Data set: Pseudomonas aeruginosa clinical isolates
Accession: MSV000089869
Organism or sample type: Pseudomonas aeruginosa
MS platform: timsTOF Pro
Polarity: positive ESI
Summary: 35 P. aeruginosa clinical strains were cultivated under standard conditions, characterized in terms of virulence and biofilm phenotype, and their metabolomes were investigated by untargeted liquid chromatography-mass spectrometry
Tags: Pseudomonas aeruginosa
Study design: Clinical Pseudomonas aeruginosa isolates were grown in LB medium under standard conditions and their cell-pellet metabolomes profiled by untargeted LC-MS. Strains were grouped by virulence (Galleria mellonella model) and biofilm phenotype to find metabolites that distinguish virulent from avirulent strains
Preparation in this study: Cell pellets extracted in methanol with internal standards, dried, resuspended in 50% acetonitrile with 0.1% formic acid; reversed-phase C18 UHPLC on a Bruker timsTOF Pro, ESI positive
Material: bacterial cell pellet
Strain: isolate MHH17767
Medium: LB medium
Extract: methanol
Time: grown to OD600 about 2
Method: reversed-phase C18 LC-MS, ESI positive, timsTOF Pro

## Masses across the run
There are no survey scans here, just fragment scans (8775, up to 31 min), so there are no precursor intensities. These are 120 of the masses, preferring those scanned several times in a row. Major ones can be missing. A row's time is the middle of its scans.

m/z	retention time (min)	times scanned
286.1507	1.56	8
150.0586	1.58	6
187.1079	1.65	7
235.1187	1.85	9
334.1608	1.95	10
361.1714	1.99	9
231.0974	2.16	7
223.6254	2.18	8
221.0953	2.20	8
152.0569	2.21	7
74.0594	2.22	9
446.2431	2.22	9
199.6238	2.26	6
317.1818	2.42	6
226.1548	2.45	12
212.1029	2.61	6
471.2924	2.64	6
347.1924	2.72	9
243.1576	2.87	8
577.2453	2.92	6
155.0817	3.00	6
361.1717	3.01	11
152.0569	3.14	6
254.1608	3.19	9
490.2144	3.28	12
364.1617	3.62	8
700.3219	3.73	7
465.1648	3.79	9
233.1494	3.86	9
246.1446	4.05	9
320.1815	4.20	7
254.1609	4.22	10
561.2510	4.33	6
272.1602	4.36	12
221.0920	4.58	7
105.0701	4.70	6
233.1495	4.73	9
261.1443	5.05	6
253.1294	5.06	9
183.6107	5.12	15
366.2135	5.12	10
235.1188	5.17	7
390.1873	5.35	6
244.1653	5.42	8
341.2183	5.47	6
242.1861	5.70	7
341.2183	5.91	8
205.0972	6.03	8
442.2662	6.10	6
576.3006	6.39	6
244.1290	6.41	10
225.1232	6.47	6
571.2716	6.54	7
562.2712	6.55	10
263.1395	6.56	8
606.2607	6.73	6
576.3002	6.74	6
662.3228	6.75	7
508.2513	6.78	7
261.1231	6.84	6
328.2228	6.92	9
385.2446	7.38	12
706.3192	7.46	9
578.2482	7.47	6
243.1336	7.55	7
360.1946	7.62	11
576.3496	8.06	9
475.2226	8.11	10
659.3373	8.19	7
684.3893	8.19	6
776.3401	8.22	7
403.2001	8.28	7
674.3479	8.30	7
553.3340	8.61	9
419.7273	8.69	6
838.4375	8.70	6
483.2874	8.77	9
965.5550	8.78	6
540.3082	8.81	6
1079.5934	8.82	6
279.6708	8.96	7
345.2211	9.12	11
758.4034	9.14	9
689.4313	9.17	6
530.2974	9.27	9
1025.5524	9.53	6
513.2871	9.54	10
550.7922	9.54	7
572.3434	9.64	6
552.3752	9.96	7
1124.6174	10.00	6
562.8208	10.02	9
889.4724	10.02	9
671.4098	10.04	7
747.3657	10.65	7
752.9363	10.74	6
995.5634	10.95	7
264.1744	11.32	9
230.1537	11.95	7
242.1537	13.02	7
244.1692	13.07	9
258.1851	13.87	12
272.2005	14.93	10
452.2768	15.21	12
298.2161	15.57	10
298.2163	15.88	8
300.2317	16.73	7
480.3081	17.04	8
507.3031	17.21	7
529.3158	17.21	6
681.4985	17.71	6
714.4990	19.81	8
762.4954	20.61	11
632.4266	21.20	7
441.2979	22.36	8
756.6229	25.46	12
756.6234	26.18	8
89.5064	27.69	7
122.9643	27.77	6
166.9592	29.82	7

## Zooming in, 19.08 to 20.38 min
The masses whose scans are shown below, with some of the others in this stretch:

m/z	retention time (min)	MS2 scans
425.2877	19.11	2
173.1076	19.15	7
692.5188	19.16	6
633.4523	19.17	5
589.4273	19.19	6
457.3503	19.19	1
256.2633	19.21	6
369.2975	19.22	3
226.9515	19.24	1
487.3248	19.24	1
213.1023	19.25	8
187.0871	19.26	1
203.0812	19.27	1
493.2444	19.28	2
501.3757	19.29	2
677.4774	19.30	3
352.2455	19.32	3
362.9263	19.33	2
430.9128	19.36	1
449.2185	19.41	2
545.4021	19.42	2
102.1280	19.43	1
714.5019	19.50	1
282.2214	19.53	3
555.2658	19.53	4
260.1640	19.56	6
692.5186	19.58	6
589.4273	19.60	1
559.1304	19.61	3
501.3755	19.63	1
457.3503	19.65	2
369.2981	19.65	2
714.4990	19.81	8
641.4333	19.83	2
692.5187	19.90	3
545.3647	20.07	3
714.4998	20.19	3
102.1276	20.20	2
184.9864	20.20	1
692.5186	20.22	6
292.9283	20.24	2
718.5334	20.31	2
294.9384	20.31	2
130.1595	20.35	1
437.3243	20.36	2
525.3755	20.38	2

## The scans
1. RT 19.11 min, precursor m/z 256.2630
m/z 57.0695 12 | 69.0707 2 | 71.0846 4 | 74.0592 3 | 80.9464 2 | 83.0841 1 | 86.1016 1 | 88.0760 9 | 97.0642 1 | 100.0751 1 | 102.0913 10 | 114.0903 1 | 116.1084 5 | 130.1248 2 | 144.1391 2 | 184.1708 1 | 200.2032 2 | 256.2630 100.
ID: [M+H]+ of C16H33NO; probably Palmitamide, CCCCCCCCCCCCCCCC(N)=O or a near isomer.
Annotated peaks: 256.2630 precursor; 184.1708 C11H22NO+; 144.1391 C8H18NO+; 102.0913 C5H12NO+; 100.0751 C5H10NO+; 97.0642 C6H9O+; 88.0760 C4H10NO+; 74.0592 C3H8NO+; 71.0846 C5H11+; 69.0707 C5H9+; 57.0695 C4H9+

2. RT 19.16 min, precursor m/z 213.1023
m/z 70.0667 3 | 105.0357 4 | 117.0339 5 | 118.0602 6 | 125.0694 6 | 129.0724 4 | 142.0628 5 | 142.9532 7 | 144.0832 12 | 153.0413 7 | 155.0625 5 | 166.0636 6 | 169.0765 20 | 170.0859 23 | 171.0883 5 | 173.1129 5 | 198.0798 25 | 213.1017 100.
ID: The ion is C13H13N2O+. A better scan would help confirm this.

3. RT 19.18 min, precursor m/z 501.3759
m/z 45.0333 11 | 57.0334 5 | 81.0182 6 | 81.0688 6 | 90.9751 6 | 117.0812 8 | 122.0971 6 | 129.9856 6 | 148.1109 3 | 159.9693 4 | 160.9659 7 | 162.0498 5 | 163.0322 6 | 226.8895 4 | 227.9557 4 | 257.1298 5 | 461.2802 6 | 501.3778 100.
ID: Fragments with one fitting formula: 122.0971 C8H12N+, 57.0334 C3H5O+, 45.0333 C2H5O+.

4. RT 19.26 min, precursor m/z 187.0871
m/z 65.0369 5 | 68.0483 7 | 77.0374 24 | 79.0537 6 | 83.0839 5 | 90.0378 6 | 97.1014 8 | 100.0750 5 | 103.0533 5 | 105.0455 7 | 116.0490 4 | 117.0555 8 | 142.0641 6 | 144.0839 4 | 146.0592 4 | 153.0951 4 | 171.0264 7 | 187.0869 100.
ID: The ion is C11H11N2O+. A better scan would help confirm this.

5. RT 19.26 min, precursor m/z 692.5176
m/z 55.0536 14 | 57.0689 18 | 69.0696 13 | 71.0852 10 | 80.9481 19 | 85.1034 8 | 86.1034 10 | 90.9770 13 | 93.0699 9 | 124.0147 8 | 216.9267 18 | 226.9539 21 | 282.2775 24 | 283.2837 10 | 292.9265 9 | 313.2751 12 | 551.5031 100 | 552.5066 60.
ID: Best ion formula, uncertain: C37H75NO8P+. A better scan would help confirm this.
Annotated peaks: 551.5031 C35H67O4+; 313.2751 C19H37O3+; 93.0699 C7H9+; 71.0852 C5H11+; 69.0696 C5H9+; 55.0536 C4H7+

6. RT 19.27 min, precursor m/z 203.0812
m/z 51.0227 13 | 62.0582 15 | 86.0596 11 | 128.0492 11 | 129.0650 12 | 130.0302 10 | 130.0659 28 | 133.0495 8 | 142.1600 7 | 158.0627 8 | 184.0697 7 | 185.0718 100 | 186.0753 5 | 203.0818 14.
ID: The ion is C11H11N2O2+.
Annotated peaks: 203.0818 precursor; 185.0718 C11H9N2O+; 130.0659 C9H8N+; 128.0492 C9H6N+; 51.0227 C4H3+

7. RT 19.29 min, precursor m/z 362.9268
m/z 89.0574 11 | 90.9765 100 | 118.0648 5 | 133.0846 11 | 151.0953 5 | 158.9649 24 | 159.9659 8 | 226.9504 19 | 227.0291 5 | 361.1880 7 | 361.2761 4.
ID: Reads as salt cluster ion.

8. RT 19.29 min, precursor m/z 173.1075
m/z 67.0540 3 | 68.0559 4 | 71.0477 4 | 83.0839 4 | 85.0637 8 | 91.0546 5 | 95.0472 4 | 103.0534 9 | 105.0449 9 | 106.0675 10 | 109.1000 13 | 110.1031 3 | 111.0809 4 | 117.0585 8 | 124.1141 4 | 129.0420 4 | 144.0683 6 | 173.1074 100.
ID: Best ion formula, uncertain: C11H13N2+.

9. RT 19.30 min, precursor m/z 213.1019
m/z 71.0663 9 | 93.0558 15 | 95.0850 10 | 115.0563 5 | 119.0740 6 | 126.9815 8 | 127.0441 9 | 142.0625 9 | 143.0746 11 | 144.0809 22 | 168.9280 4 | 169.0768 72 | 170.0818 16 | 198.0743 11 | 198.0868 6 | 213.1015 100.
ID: Ion C13H13N2O+, likely [M+H]+ of C13H12N2O; structure open.

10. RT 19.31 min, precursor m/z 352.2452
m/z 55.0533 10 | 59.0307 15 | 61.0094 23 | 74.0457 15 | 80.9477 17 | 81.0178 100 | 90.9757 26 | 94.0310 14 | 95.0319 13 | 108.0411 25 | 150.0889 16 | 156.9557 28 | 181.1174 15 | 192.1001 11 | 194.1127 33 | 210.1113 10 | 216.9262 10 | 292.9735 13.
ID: Best ion formula, uncertain: C18H35NNaO4+. Some main peaks are unassigned, so the spectrum may be mixed.

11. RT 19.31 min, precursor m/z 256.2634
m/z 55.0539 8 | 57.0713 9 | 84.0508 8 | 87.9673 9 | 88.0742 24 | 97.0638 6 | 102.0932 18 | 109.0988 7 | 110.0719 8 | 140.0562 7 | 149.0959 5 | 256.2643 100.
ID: The ion is C16H34NO+.

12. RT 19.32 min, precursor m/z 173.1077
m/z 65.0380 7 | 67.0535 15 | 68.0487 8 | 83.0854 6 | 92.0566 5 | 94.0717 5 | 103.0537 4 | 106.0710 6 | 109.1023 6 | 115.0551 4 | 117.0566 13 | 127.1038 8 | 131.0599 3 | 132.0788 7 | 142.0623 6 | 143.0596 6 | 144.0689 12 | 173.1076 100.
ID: Best ion formula, uncertain: C11H13N2+.
Annotated peaks: 173.1076 precursor; 144.0689 C9H8N2+•; 143.0596 C9H7N2+; 131.0599 C8H7N2+; 117.0566 C8H7N+•; 115.0551 C9H7+; 103.0537 C8H7+; 68.0487 C4H6N+; 67.0535 C5H7+; 65.0380 C5H5+

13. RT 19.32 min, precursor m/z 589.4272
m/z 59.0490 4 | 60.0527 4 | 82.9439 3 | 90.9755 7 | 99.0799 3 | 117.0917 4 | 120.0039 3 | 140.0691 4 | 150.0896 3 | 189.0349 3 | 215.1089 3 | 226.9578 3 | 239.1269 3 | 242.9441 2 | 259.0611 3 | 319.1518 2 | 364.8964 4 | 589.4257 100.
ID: Fragments with one fitting formula: 117.0917 C6H13O2+, 59.0490 C3H7O+.

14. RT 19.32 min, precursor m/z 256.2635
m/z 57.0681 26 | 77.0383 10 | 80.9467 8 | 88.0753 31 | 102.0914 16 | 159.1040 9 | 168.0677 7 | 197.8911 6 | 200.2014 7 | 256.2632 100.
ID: Ion C16H34NO+, likely [M+H]+ of C16H33NO; structure open.

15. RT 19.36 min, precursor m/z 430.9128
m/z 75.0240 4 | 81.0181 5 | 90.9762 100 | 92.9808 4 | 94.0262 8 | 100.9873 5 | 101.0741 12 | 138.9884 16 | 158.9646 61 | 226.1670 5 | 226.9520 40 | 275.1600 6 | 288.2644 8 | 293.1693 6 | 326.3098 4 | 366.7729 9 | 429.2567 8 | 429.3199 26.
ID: Reads as salt cluster ion.

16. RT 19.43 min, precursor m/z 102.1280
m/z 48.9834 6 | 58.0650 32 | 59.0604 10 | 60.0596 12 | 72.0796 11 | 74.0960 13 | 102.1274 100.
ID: Ion C6H16N+, likely [M+H]+ of C6H15N; structure open. A better scan would help confirm this.
Annotated peaks: 102.1274 precursor; 74.0960 C4H12N+; 58.0650 C3H8N+
Chance of each structure for C6H15N [M+H]+: Triethylamine, CCN(CC)CC: 0.37; hexylamine, CCCCCCN: 0.19; methanidyl(pentan-2-yl)azanium, [CH2-][NH2+]C(C)CCC: 0.07; other: 0.37

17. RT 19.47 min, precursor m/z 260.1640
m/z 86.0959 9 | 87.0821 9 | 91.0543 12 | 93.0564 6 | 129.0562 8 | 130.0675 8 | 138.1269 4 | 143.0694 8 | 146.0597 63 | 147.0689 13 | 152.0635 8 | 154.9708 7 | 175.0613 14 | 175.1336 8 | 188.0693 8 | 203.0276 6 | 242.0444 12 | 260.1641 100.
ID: [M+H]+ of C16H21NO2; best candidate, uncertain: 2-heptyl-3-hydroxy-4(1H)-Quinolone, CCCCCCCc1nc2ccccc2c(O)c1O.

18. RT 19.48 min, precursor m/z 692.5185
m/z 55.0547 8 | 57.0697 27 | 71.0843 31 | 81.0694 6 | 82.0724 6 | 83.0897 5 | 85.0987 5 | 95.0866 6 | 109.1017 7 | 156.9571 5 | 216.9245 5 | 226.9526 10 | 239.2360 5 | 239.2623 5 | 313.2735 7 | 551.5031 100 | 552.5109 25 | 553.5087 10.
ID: Fragments are those of a phosphatidylethanolamine. Mass fits PE 32:0, C37H74NO8P, as [M+H]+.
Annotated peaks: 551.5031 C35H67O4+; 313.2735 C19H37O3+; 239.2360 C16H31O+; 109.1017 C8H13+; 95.0866 C7H11+; 81.0694 C6H9+; 57.0697 C4H9+; 55.0547 C4H7+

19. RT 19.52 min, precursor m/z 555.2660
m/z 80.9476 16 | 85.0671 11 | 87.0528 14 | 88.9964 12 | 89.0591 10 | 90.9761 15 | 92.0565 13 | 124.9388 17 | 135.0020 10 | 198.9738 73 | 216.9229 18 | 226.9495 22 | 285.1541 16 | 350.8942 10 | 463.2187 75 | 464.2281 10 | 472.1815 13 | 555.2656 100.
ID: Fragments with one fitting formula: 89.0591 C4H9O2+.

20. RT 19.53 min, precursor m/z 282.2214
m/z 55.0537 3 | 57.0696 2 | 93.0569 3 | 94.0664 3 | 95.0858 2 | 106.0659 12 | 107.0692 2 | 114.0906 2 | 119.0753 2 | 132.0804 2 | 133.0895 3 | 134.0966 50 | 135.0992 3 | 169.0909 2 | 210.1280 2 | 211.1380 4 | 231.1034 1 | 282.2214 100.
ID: [M+H]+ of C20H27N; best candidate, uncertain: N-phenyl-4-(2,4,4-trimethylpentan-2-yl)aniline, CC(C)(C)CC(C)(C)c1ccc(Nc2ccccc2)cc1.
Annotated peaks: 282.2214 precursor; 134.0966 C9H12N+; 132.0804 C9H10N+; 106.0659 C7H8N+; 57.0696 C4H9+; 55.0537 C4H7+
Chance of each structure for C20H27N [M+H]+: N-phenyl-4-(2,4,4-trimethylpentan-2-yl)aniline, CC(C)(C)CC(C)(C)c1ccc(Nc2ccccc2)cc1: 0.52; DBDPA, CC(C)(C)c1ccc(Nc2ccc(C(C)(C)C)cc2)cc1: 0.10; 4-(2-methylheptan-2-yl)-N-phenylaniline, CCCCCC(C)(C)c1ccc(Nc2ccccc2)cc1: 0.06; other: 0.32

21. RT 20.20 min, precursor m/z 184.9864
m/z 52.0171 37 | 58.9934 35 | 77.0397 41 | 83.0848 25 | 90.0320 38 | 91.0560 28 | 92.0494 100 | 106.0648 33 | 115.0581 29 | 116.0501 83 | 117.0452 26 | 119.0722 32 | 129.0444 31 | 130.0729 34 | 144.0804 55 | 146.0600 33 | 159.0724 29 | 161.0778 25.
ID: No annotation.

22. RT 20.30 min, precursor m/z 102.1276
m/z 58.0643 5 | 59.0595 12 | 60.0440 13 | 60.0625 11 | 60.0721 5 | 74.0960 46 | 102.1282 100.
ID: Ion C6H16N+, likely [M+H]+ of C6H15N; structure open. Class: Organonitrogen compounds.
Annotated peaks: 102.1282 precursor; 74.0960 C4H12N+; 58.0643 C3H8N+
Chance of each structure for C6H15N [M+H]+: Triethylamine, CCN(CC)CC: 0.51; hexylamine, CCCCCCN: 0.14; other: 0.35

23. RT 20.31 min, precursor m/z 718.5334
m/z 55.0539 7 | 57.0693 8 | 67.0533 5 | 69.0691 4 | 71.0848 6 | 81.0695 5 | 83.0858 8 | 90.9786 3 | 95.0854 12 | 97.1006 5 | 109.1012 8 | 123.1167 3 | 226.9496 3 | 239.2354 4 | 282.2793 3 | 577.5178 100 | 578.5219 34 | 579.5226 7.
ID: Level 3: PE 34:1 | C39H76NO8P | [M+H]+.
Annotated peaks: 577.5178 C37H69O4+; 109.1012 C8H13+; 97.1006 C7H13+; 95.0854 C7H11+; 83.0858 C6H11+; 81.0695 C6H9+; 71.0848 C5H11+; 57.0693 C4H9+; 55.0539 C4H7+

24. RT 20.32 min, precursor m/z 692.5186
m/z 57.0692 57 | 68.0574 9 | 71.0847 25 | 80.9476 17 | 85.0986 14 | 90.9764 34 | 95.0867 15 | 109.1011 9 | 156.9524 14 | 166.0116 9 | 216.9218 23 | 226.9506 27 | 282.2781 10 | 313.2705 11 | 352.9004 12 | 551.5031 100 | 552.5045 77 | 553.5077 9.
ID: Level 3: PE 32:0 | C37H74NO8P | [M+H]+.
Annotated peaks: 551.5031 C35H67O4+; 282.2781 C18H36NO+; 156.9524 CH2O7P+; 109.1011 C8H13+; 71.0847 C5H11+; 57.0692 C4H9+

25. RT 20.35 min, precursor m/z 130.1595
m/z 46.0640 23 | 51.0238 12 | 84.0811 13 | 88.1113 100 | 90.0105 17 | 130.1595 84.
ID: The ion is C8H20N+.
Annotated peaks: 130.1595 precursor; 88.1113 C5H14N+

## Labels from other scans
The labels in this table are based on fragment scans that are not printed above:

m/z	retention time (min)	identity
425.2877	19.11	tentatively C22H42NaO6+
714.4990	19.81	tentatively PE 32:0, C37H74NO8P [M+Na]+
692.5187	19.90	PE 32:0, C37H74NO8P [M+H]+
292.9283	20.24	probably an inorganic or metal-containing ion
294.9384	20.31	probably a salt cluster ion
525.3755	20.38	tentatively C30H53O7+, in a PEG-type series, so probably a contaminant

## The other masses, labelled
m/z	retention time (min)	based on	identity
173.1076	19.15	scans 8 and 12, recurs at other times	tentatively C11H13N2+ (perhaps background, or a peak's tail)
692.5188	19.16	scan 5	tentatively C37H75NO8P+
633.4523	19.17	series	probably a PEG-type polymer or detergent, in a series 44.026 Da apart in neutral mass
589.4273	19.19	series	probably a PEG-type polymer or detergent, in a series 44.026 Da apart in neutral mass
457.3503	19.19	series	probably a PEG-type polymer or detergent, in a series 44.026 Da apart in neutral mass
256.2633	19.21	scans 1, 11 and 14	likely Palmitamide or an isomer, C16H33NO [M+H]+, usually a lab contaminant
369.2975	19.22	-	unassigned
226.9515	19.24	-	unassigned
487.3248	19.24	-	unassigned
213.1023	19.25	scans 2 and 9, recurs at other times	probably C13H12N2O [M+H]+ (perhaps background, or a peak's tail)
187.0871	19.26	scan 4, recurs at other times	probably C11H11N2O+ (perhaps background, or a peak's tail)
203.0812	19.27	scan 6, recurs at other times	C11H11N2O2+ (perhaps background, or a peak's tail)
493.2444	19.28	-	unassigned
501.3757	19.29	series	probably a PEG-type polymer or detergent, in a series 44.026 Da apart in neutral mass
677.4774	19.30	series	probably a PEG-type polymer or detergent, in a series 44.026 Da apart in neutral mass
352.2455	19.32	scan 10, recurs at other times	tentatively C18H35NNaO4+ (the spectrum may be mixed) (perhaps background, or a peak's tail)
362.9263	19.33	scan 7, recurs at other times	probably a salt cluster ion (perhaps background, or a peak's tail)
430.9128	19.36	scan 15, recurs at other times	probably a salt cluster ion (perhaps background, or a peak's tail)
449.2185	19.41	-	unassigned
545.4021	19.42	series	probably a PEG-type polymer or detergent, in a series 44.026 Da apart in neutral mass
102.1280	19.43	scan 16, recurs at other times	probably C6H15N [M+H]+ (perhaps background, or a peak's tail)
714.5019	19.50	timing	probably [M+Na]+ of the molecule that gives 692.5186 (PE 32:0)
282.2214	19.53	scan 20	tentatively N-phenyl-4-(2,4,4-trimethylpentan-2-yl)aniline, C20H27N [M+H]+, usually a lab contaminant
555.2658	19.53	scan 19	unassigned
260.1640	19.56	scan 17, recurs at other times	tentatively 2-heptyl-3-hydroxy-4(1H)-Quinolone, C16H21NO2 [M+H]+ (perhaps background, or a peak's tail)
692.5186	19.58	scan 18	PE 32:0, C37H74NO8P [M+H]+
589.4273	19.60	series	probably a PEG-type polymer or detergent, in a series 44.026 Da apart in neutral mass
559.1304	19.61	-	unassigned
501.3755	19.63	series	probably a PEG-type polymer or detergent, in a series 44.026 Da apart in neutral mass
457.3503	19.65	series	probably a PEG-type polymer or detergent, in a series 44.026 Da apart in neutral mass
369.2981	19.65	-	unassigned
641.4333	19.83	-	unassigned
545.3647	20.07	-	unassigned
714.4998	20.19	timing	probably [M+Na]+ of the molecule that gives 692.5186 (PE 32:0)
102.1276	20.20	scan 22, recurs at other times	probably C6H15N [M+H]+ (perhaps background, or a peak's tail)
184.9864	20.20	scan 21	unassigned
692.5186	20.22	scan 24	PE 32:0, C37H74NO8P [M+H]+
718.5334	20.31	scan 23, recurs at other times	PE 34:1, C39H76NO8P [M+H]+ (perhaps background, or a peak's tail)
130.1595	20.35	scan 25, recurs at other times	C8H20N+ (perhaps background, or a peak's tail)
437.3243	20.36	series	probably a PEG-type polymer or detergent, in a series 44.026 Da apart in neutral mass

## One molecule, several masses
- At 19.58 min, 2 masses probably come from one molecule, PE 32:0 (C37H74NO8P): 692.5186 [M+H]+ and 714.5019 [M+Na]+.
- At 20.22 min, 2 masses probably come from one molecule, PE 32:0 (C37H74NO8P): 692.5186 [M+H]+ and 714.4998 [M+Na]+.